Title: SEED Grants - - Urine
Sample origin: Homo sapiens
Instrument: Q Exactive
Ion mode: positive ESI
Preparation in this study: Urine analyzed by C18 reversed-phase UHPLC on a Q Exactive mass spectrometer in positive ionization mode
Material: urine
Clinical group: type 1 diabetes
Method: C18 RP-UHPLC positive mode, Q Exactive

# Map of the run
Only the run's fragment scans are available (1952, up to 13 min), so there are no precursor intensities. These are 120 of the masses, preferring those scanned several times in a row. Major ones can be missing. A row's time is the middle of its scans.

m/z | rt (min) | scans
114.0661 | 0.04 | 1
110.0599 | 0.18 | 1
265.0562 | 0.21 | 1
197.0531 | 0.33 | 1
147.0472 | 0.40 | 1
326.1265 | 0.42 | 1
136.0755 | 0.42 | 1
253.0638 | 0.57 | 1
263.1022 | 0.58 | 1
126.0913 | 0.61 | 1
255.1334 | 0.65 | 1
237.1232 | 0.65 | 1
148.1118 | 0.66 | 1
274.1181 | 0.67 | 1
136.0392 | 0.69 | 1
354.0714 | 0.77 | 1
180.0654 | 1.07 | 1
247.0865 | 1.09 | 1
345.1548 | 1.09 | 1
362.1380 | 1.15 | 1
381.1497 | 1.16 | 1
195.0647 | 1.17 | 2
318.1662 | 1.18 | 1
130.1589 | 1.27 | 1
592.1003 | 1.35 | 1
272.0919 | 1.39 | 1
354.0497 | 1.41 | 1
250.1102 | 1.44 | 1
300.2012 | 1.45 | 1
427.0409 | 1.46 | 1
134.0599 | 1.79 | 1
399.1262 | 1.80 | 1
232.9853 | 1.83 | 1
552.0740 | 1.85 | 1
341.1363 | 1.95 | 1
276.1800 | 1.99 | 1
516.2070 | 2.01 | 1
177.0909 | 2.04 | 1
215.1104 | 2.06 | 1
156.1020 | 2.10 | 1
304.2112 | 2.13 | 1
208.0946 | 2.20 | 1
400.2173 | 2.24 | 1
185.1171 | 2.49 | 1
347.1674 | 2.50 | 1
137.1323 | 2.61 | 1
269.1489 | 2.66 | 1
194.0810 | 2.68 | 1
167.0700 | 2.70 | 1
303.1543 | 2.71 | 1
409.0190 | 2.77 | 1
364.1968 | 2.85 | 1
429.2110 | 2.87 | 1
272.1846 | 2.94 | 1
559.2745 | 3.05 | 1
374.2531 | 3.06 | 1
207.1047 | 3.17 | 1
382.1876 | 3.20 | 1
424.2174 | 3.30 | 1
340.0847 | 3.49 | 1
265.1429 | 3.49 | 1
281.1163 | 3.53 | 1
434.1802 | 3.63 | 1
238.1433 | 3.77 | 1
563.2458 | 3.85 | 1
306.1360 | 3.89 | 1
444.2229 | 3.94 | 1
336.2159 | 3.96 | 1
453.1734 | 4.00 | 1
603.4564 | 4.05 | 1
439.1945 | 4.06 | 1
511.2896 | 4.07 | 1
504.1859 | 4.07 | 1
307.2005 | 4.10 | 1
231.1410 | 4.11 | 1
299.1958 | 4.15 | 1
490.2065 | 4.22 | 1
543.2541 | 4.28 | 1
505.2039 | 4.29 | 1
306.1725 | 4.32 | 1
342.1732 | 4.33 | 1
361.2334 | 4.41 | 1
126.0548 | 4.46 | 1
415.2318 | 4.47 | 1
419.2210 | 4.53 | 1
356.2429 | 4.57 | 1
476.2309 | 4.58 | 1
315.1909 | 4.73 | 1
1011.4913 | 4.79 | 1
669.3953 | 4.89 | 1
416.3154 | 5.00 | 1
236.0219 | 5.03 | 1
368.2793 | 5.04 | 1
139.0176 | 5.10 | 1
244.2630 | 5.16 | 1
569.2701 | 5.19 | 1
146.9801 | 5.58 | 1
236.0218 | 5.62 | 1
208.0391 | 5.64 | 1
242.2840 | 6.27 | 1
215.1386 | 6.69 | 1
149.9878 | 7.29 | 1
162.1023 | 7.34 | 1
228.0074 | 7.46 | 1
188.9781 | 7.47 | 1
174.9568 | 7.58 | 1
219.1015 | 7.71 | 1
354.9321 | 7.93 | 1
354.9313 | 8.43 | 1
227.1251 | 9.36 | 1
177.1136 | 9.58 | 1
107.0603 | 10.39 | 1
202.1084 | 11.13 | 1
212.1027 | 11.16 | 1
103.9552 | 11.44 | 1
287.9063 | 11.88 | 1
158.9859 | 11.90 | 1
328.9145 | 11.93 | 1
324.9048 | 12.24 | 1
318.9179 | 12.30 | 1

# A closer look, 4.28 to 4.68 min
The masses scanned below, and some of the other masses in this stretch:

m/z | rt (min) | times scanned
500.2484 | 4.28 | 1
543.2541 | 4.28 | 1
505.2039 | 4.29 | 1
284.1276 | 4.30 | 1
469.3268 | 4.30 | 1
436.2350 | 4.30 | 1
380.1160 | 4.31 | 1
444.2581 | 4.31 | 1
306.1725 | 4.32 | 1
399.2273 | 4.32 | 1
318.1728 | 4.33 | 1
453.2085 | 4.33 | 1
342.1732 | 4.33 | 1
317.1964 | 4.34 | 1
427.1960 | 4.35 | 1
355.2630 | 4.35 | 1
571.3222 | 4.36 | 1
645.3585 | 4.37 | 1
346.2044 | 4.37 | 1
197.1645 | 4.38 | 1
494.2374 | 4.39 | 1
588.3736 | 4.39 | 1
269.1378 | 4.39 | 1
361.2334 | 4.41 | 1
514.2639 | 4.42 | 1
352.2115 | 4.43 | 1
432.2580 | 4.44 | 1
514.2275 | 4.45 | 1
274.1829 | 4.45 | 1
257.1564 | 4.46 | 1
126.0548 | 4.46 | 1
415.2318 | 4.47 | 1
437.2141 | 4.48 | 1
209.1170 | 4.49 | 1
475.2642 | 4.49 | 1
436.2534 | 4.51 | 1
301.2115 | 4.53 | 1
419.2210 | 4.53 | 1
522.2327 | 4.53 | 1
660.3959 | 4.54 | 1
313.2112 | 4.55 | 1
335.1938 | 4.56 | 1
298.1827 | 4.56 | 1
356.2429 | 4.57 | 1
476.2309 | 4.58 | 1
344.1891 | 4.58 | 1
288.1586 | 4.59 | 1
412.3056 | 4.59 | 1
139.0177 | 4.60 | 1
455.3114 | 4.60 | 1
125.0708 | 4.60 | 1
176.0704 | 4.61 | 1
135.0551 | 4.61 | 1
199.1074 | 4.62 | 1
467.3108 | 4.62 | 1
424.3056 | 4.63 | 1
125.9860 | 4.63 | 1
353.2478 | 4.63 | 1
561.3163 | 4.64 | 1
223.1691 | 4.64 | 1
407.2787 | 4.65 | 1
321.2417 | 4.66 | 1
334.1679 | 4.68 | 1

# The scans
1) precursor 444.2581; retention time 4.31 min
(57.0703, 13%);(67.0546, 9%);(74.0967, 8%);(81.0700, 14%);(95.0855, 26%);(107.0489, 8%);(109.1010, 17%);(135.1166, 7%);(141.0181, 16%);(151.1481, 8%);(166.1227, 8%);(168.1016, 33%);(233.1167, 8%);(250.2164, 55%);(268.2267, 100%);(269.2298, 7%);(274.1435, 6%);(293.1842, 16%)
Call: The ion is C22H38NO8+.
Peaks:
57.0703 C4H9+
67.0546 C5H7+
74.0967 C4H12N+
81.0700 C6H9+
95.0855 C7H11+
107.0489 C7H7O+
109.1010 C8H13+
135.1166 C10H15+
141.0181 C6H5O4+
151.1481 C11H19+
166.1227 C10H16NO+
168.1016 C9H14NO2+
233.1167 C14H17O3+
250.2164 C16H28NO+
268.2267 C16H30NO2+

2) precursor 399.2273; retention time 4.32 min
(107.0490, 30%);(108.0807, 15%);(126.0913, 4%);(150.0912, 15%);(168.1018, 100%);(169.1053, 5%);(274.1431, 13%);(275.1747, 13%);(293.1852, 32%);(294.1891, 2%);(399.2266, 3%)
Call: Ion C23H31N2O4+, likely [M+H]+ of C23H30N2O4; structure open.
Peaks:
107.0490 C7H7O+
108.0807 C7H10N+
150.0912 C9H12NO+
168.1018 C9H14NO2+
274.1431 C16H20NO3+
275.1747 C16H23N2O2+
293.1852 C16H25N2O3+
399.2266 C23H31N2O4+ (precursor)

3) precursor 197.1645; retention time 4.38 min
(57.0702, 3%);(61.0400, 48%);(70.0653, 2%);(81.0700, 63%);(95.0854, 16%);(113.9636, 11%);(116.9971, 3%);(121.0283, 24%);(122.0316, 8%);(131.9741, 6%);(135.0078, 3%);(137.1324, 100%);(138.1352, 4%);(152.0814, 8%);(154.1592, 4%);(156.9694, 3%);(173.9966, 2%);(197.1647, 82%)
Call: Ion C11H21N2O+, likely [M+H]+ of C11H20N2O; structure open.
Peaks:
81.0700 C6H9+
95.0854 C7H11+
137.1324 C10H17+ (loss of CH4N2O)
197.1647 C11H21N2O+ (precursor)
Structure candidates for C11H20N2O [M+H]+, most likely first:
0.17 (1,7,7-trimethyl-2-bicyclo[2.2.1]heptanyl)urea, CC1(C)C2CCC1(C)C(NC(N)=O)C2
0.16 (1,3,3-trimethyl-2-bicyclo[2.2.1]heptanyl)urea, CC12CCC(C1)C(C)(C)C2NC(N)=O
0.03 (5-isocyanato-1,3,3-trimethylcyclohexyl)methanamine, CC1(C)CC(N=C=O)CC(C)(CN)C1
0.64 none of these

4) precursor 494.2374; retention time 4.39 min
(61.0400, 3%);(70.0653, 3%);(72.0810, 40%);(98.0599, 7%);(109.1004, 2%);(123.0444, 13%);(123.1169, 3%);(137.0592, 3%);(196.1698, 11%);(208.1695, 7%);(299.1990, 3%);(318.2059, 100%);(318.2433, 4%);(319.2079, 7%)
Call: Precursor loses C6H8O6 to 318.2059. Small ions: 123.0444 C7H7O2+, 98.0599 C5H8NO+, 72.0810 C4H10N+.

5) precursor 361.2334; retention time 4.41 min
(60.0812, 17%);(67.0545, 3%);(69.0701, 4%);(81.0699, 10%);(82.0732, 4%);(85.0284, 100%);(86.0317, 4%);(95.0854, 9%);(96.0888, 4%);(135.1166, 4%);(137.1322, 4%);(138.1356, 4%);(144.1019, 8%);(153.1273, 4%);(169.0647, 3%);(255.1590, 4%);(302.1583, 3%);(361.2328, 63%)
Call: Ion formula probably C20H34NaO4+.
Peaks:
81.0699 C6H9+
85.0284 C4H5O2+
95.0854 C7H11+
153.1273 C10H17O+
361.2328 C20H34NaO4+ (precursor)

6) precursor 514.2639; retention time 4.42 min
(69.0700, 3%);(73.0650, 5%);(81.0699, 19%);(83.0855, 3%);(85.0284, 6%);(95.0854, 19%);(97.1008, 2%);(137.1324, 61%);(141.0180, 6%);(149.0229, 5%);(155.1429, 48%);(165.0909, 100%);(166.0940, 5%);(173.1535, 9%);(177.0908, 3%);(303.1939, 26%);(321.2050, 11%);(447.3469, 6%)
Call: Ion C25H40NO10+, likely [M+NH4]+ of C25H36O10; structure open.
Peaks:
73.0650 C4H9O+
81.0699 C6H9+
85.0284 C4H5O2+
95.0854 C7H11+
137.1324 C10H17+
141.0180 C6H5O4+
149.0229 C8H5O3+
155.1429 C10H19O+
165.0909 C10H13O2+
173.1535 C10H21O2+
321.2050 C19H29O4+
Structure candidates for C25H36O10 [M+NH4]+, most likely first:
0.17 alpha-CMBHC glucuronide, Cc1c(C)c2c(c(C)c1OC1OC(C(=O)O)C(O)C(O)C1O)CCC(C)(CCCC(C)C(=O)O)O2
0.83 none of these

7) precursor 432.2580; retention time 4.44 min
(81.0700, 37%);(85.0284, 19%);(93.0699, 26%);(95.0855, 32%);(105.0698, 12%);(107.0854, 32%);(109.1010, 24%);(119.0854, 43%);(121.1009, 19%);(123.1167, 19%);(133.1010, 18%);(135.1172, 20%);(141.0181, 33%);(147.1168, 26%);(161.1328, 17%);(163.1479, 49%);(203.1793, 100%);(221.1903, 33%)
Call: Ion C21H38NO8+, likely [M+NH4]+ of C21H34O8; structure open.
Peaks:
81.0700 C6H9+
85.0284 C4H5O2+
93.0699 C7H9+
95.0855 C7H11+
105.0698 C8H9+
107.0854 C8H11+
109.1010 C8H13+
119.0854 C9H11+
121.1009 C9H13+
123.1167 C9H15+
133.1010 C10H13+
135.1172 C10H15+
141.0181 C6H5O4+
147.1168 C11H15+
161.1328 C12H17+
163.1479 C12H19+
203.1793 C15H23+
221.1903 C15H25O+

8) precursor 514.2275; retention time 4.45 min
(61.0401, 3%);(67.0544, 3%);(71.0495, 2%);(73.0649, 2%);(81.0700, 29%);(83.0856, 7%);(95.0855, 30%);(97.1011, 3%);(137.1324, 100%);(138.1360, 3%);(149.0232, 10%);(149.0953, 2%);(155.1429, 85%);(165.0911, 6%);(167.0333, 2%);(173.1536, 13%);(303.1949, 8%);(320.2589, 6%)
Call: Ion C24H36NO11+, likely [M+NH4]+ of C24H32O11; structure open. This ion alone may not settle the call.
Peaks:
81.0700 C6H9+
83.0856 C6H11+
95.0855 C7H11+
137.1324 C10H17+
149.0232 C8H5O3+
155.1429 C10H19O+
165.0911 C10H13O2+
173.1536 C10H21O2+
303.1949 C19H27O3+
320.2589 C20H34NO2+

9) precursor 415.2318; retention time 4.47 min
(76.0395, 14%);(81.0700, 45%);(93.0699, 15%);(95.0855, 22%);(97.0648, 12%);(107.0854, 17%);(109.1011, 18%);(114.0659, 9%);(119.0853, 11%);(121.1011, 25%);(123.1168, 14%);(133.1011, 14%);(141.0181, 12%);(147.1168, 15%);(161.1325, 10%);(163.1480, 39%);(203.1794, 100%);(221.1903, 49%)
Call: Elutes with scan 7, and the two masses fit one molecule, C21H34O8, as [M+NH4]+ there and [M+H]+ here. So this ion is probably C21H35O8+.
Peaks:
81.0700 C6H9+
93.0699 C7H9+
95.0855 C7H11+
97.0648 C6H9O+
107.0854 C8H11+
109.1011 C8H13+
119.0853 C9H11+
121.1011 C9H13+
123.1168 C9H15+
133.1011 C10H13+
141.0181 C6H5O4+
147.1168 C11H15+
161.1325 C12H17+
163.1480 C12H19+
203.1794 C15H23+
221.1903 C15H25O+

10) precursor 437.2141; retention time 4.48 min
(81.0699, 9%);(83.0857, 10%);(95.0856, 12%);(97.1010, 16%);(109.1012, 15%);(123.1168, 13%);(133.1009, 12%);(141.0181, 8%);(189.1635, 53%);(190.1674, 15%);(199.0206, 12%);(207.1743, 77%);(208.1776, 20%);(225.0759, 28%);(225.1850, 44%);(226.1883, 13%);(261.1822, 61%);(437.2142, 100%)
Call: Comes out with scan 7, and the two masses fit one molecule, C21H34O8, as [M+NH4]+ there and [M+Na]+ here. The ion is then C21H34NaO8+.
Peaks:
81.0699 C6H9+
83.0857 C6H11+
95.0856 C7H11+
97.1010 C7H13+
109.1012 C8H13+
123.1168 C9H15+
133.1009 C10H13+
141.0181 C6H5O4+
189.1635 C14H21+
199.0206 C6H8NaO6+
207.1743 C14H23O+
225.0759 C11H13O5+
225.1850 C14H25O2+
261.1822 C15H26NaO2+
437.2142 C21H34NaO8+ (precursor)

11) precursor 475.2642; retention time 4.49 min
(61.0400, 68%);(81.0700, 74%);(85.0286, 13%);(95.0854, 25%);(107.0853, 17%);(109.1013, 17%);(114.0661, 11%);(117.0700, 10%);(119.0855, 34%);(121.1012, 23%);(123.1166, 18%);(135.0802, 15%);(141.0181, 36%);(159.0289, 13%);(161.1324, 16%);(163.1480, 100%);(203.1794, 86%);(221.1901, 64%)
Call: Ion formula probably C22H39N2O9+. This ion alone may not settle the call.
Peaks:
81.0700 C6H9+
85.0286 C4H5O2+
95.0854 C7H11+
107.0853 C8H11+
109.1013 C8H13+
117.0700 C9H9+
119.0855 C9H11+
121.1012 C9H13+
123.1166 C9H15+
135.0802 C9H11O+
141.0181 C6H5O4+
159.0289 C6H7O5+
161.1324 C12H17+
163.1480 C12H19+
203.1794 C15H23+
221.1901 C15H25O+

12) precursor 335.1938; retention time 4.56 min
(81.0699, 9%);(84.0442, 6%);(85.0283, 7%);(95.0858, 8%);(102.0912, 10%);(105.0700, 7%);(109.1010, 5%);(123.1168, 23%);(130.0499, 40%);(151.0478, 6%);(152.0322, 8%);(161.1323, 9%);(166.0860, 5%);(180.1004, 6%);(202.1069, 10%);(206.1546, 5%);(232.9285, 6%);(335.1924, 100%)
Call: Ion C16H28N2NaO4+, likely [M+Na]+ of C16H28N2O4; structure open. Class: Carboxylic acids and derivatives. A better scan would help confirm this.
Peaks:
81.0699 C6H9+
84.0442 C4H6NO+
85.0283 C4H5O2+
95.0858 C7H11+
102.0912 C5H12NO+
105.0700 C8H9+
109.1010 C8H13+
123.1168 C9H15+
130.0499 C5H8NO3+
151.0478 C5H8N2NaO2+
152.0322 C5H7NNaO3+
161.1323 C12H17+
166.0860 C9H12NO2+
180.1004 C8H15NNaO2+
202.1069 C9H16NO4+
206.1546 C13H20NO+
335.1924 C16H28N2NaO4+ (precursor)

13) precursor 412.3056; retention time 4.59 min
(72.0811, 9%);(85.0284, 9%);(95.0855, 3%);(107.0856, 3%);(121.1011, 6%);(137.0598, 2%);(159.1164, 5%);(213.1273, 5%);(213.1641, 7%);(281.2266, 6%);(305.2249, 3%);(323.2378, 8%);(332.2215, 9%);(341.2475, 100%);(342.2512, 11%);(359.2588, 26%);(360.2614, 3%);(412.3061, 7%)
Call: The ion is C23H42NO5+. Class: Steroids and steroid derivatives.
Peaks:
85.0284 C4H5O2+
121.1011 C9H13+
159.1164 C12H15+
213.1273 C15H17O+
213.1641 C16H21+
281.2266 C21H29+
323.2378 C23H31O+
332.2215 C20H30NO3+
341.2475 C23H33O2+
359.2588 C23H35O3+ (loss of 2 H2O + NH3)
412.3061 C23H42NO5+ (precursor)

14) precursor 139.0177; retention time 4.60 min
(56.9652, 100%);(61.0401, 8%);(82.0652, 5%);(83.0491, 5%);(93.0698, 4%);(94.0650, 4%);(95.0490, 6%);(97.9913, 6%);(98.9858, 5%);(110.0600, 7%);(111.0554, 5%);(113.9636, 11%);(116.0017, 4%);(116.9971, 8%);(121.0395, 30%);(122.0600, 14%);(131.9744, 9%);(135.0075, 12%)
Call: Likely calcium adduct ion: CaC4H7N2O+. A better scan would help confirm this.

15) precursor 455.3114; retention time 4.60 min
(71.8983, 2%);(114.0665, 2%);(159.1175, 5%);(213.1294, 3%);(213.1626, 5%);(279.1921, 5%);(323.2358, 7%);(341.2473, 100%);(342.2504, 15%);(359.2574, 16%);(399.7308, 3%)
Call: Formula candidates: C24H43N2O6+ 0.47.

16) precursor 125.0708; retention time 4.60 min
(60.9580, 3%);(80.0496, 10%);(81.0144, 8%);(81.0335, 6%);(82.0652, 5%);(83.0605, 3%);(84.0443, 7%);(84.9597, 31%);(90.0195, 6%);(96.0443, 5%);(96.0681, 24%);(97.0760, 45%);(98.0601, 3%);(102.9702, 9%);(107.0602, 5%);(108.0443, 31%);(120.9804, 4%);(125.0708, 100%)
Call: Ion C6H9N2O+, likely [M+H]+ of C6H8N2O; structure open.
Peaks:
80.0496 C5H6N+ (loss of CH3NO)
81.0335 C5H5O+ (loss of CH4N2)
82.0652 C5H8N+ (loss of HNCO)
83.0605 C4H7N2+ (loss of C2H2O)
84.0443 C4H6NO+ (loss of C2H3N)
96.0443 C5H6NO+ (loss of CH3N)
97.0760 C5H9N2+ (loss of CO)
98.0601 C5H8NO+ (loss of HCN)
107.0602 C6H7N2+ (loss of H2O)
108.0443 C6H6NO+ (loss of NH3)
125.0708 C6H9N2O+ (precursor)

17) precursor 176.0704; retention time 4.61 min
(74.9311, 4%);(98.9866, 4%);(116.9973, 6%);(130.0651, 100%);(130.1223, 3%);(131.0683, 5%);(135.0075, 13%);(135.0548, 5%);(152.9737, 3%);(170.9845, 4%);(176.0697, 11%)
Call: Tentatively Indole-3-acetic acid, O=C(O)Cc1c[nH]c2ccccc12 (C10H9NO2, [M+H]+). A better scan would help confirm this.
Peaks:
130.0651 C9H8N+ (loss of CH2O2)
176.0697 C10H10NO2+ (precursor)
Structure candidates for C10H9NO2 [M+H]+, most likely first:
0.53 Indole-3-acetic acid, O=C(O)Cc1c[nH]c2ccccc12
0.47 none of these

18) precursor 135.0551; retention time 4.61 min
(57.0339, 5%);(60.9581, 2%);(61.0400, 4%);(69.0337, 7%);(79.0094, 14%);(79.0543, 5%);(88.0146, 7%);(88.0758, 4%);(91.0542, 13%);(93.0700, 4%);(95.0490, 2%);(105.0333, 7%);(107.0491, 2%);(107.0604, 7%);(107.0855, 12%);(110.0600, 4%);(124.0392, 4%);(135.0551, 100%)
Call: Ion formula probably C7H7N2O+.

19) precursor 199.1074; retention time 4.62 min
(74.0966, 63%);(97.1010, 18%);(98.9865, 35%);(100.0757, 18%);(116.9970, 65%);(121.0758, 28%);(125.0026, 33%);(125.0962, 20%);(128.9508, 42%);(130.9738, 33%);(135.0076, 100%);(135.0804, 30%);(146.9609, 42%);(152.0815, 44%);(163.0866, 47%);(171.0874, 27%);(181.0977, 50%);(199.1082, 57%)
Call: The ion is C9H15N2O3+. This ion alone may not settle the call. Much of the strong signal is not assigned to this ion.

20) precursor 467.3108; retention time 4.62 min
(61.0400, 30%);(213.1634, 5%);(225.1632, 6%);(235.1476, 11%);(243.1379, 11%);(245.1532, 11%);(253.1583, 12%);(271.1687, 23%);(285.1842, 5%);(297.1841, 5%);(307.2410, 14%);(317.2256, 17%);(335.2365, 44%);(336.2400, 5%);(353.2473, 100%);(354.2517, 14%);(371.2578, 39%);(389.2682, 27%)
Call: Formula candidates: C25H43N2O6+ 0.49.

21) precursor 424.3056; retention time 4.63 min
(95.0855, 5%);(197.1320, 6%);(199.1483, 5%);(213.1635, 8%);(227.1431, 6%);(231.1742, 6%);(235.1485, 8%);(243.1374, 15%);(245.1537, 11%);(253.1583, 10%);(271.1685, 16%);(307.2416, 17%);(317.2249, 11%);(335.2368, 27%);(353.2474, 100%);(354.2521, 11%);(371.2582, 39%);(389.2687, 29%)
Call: [M+NH4]+ of C24H38O5, probably 3-alpha-7-beta-12-keto, CC(CCC(=O)O)C1CCC2C3C(O)CC4CC(O)CCC4(C)C3CC(=O)C12C. Class: Steroids and steroid derivatives.
Peaks:
95.0855 C7H11+
197.1320 C15H17+
199.1483 C15H19+
213.1635 C16H21+
227.1431 C16H19O+
231.1742 C16H23O+
307.2416 C23H31+
335.2368 C24H31O+
353.2474 C24H33O2+
371.2582 C24H35O3+ (loss of 2 H2O + NH3)
389.2687 C24H37O4+ (loss of H2O + NH3)
Structure candidates for C24H38O5 [M+NH4]+, most likely first:
0.80 3-alpha-7-beta-12-keto, CC(CCC(=O)O)C1CCC2C3C(O)CC4CC(O)CCC4(C)C3CC(=O)C12C
0.20 none of these

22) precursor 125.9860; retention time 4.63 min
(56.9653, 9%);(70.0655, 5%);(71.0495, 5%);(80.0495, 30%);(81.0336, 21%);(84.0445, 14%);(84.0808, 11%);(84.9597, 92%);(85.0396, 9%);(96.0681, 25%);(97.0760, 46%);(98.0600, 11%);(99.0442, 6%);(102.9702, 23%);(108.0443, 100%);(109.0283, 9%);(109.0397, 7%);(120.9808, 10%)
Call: Not annotated.

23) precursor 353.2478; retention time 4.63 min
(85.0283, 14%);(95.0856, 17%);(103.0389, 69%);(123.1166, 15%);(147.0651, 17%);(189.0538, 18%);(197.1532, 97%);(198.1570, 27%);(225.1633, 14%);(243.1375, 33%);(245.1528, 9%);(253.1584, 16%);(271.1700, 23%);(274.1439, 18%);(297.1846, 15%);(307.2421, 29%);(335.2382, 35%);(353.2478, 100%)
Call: Ion formula probably C24H33O2+. Possibly formed in the source.
Peaks:
85.0283 C4H5O2+
95.0856 C7H11+
123.1166 C9H15+
197.1532 C12H21O2+
225.1633 C17H21+
243.1375 C16H19O2+
245.1528 C16H21O2+
253.1584 C18H21O+
271.1700 C18H23O2+ (loss of C6H10)
297.1846 C20H25O2+ (loss of C4H8)
307.2421 C23H31+ (loss of CH2O2)
335.2382 C24H31O+ (loss of H2O)
353.2478 C24H33O2+ (precursor)

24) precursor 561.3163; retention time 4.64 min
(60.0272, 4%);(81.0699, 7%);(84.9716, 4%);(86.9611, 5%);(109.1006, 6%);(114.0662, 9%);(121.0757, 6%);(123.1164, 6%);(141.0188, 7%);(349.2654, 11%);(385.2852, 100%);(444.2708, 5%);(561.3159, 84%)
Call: Precursor loses C6H8O6 to 385.2852. Small ions: 141.0188 C6H5O4+, 123.1164 C9H15+, 121.0757 C7H9N2+, 114.0662 C4H8N3O+, 109.1006 C8H13+, 81.0699 C6H9+.

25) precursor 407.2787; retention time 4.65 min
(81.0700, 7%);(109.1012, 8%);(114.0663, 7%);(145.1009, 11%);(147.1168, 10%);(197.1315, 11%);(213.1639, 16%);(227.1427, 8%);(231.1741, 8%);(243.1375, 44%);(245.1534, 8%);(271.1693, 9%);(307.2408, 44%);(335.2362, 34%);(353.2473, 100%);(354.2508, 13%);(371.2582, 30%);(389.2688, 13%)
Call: Comes out with scan 21, and the two masses fit one molecule, C24H38O5, as [M+NH4]+ there and [M+H]+ here. [M+H]+ of 3-alpha-7-beta-12-keto (C24H38O5); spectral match. C12CC(=O)C3(C)C(C(C)CCC(=O)O)CCC3C1C(O)CC1CC(O)CCC12C.
Peaks:
81.0700 C6H9+
109.1012 C8H13+
145.1009 C11H13+
147.1168 C11H15+
197.1315 C15H17+
213.1639 C16H21+
231.1741 C16H23O+
245.1534 C16H21O2+
307.2408 C23H31+
335.2362 C24H31O+
353.2473 C24H33O2+ (loss of 3 H2O)
371.2582 C24H35O3+ (loss of 2 H2O)
389.2688 C24H37O4+ (loss of H2O)

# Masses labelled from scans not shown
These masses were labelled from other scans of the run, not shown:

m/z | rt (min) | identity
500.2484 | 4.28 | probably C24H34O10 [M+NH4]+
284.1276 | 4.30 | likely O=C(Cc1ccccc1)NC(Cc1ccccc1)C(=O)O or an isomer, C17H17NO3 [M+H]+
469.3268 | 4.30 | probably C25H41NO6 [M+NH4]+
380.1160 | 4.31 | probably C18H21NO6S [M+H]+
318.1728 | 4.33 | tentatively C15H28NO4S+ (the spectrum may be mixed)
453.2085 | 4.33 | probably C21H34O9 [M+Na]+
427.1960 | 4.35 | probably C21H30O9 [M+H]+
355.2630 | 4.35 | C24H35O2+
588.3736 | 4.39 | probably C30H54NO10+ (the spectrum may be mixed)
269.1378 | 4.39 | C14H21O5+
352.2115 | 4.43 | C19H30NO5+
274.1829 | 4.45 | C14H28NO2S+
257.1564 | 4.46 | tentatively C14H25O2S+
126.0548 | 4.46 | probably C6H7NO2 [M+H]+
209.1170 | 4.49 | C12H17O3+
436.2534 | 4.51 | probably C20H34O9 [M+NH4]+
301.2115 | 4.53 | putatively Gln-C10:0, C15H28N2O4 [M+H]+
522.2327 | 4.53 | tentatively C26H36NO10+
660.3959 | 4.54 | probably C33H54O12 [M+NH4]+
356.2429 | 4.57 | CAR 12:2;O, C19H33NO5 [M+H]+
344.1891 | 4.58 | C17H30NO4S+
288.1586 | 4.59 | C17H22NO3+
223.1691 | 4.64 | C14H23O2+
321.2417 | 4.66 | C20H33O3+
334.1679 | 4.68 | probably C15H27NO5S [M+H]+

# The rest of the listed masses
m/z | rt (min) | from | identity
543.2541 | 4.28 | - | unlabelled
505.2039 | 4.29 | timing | probably [M+Na]+ of the molecule that gives 500.2484 (C24H34O10)
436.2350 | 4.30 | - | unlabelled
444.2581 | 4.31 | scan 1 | C22H38NO8+
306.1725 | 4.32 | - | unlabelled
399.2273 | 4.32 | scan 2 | probably C23H30N2O4 [M+H]+
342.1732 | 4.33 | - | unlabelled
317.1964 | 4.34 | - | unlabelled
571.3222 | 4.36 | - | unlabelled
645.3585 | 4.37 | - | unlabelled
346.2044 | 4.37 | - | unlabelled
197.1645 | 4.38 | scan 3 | probably C11H20N2O [M+H]+
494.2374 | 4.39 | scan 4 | unlabelled
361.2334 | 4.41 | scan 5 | tentatively C20H34NaO4+
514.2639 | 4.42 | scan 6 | probably C25H36O10 [M+NH4]+
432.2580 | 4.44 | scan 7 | probably C21H34O8 [M+NH4]+
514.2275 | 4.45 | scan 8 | probably C24H32O11 [M+NH4]+
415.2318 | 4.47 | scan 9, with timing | probably [M+H]+ of the molecule that gives 432.2580 (C21H34O8)
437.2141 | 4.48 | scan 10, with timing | probably [M+Na]+ of the molecule that gives 432.2580 (C21H34O8)
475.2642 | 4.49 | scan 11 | tentatively C22H39N2O9+
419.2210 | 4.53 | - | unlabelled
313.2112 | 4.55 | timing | probably [M+H]+ of the molecule that gives 335.1938 (C16H28N2O4)
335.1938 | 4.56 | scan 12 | probably C16H28N2O4 [M+Na]+
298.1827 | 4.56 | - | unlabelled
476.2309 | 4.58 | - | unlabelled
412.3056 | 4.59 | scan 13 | C23H42NO5+
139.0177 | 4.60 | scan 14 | probably a calcium adduct ion
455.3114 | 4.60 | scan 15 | unlabelled
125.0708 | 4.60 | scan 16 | probably C6H8N2O [M+H]+
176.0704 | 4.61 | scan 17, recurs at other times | tentatively Indole-3-acetic acid, C10H9NO2 [M+H]+ (perhaps background, or a peak's tail)
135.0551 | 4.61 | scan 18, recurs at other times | tentatively C7H7N2O+ (perhaps background, or a peak's tail)
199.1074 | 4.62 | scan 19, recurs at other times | probably C9H15N2O3+ (the spectrum may be mixed) (perhaps background, or a peak's tail)
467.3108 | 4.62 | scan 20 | unlabelled
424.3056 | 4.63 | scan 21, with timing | probably [M+NH4]+ of the molecule that gives 407.2787 (putatively 3-alpha-7-beta-12-keto)
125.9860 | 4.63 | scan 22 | unlabelled
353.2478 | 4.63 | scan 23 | tentatively C24H33O2+
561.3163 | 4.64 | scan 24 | unlabelled
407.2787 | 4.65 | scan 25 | putatively 3-alpha-7-beta-12-keto, C24H38O5 [M+H]+

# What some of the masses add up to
- At 4.28 min, 2 masses probably come from one molecule, C24H34O10: 500.2484 [M+NH4]+ and 505.2039 [M+Na]+.
- At 4.44 min, 3 masses probably come from one molecule, C21H34O8: 432.2580 [M+NH4]+, 415.2318 [M+H]+ and 437.2141 [M+Na]+.
- At 4.56 min, 2 masses probably come from one molecule, C16H28N2O4: 335.1938 [M+Na]+ and 313.2112 [M+H]+.
- At 4.65 min, 2 masses probably come from one molecule, putatively 3-alpha-7-beta-12-keto (C24H38O5): 407.2787 [M+H]+ and 424.3056 [M+NH4]+.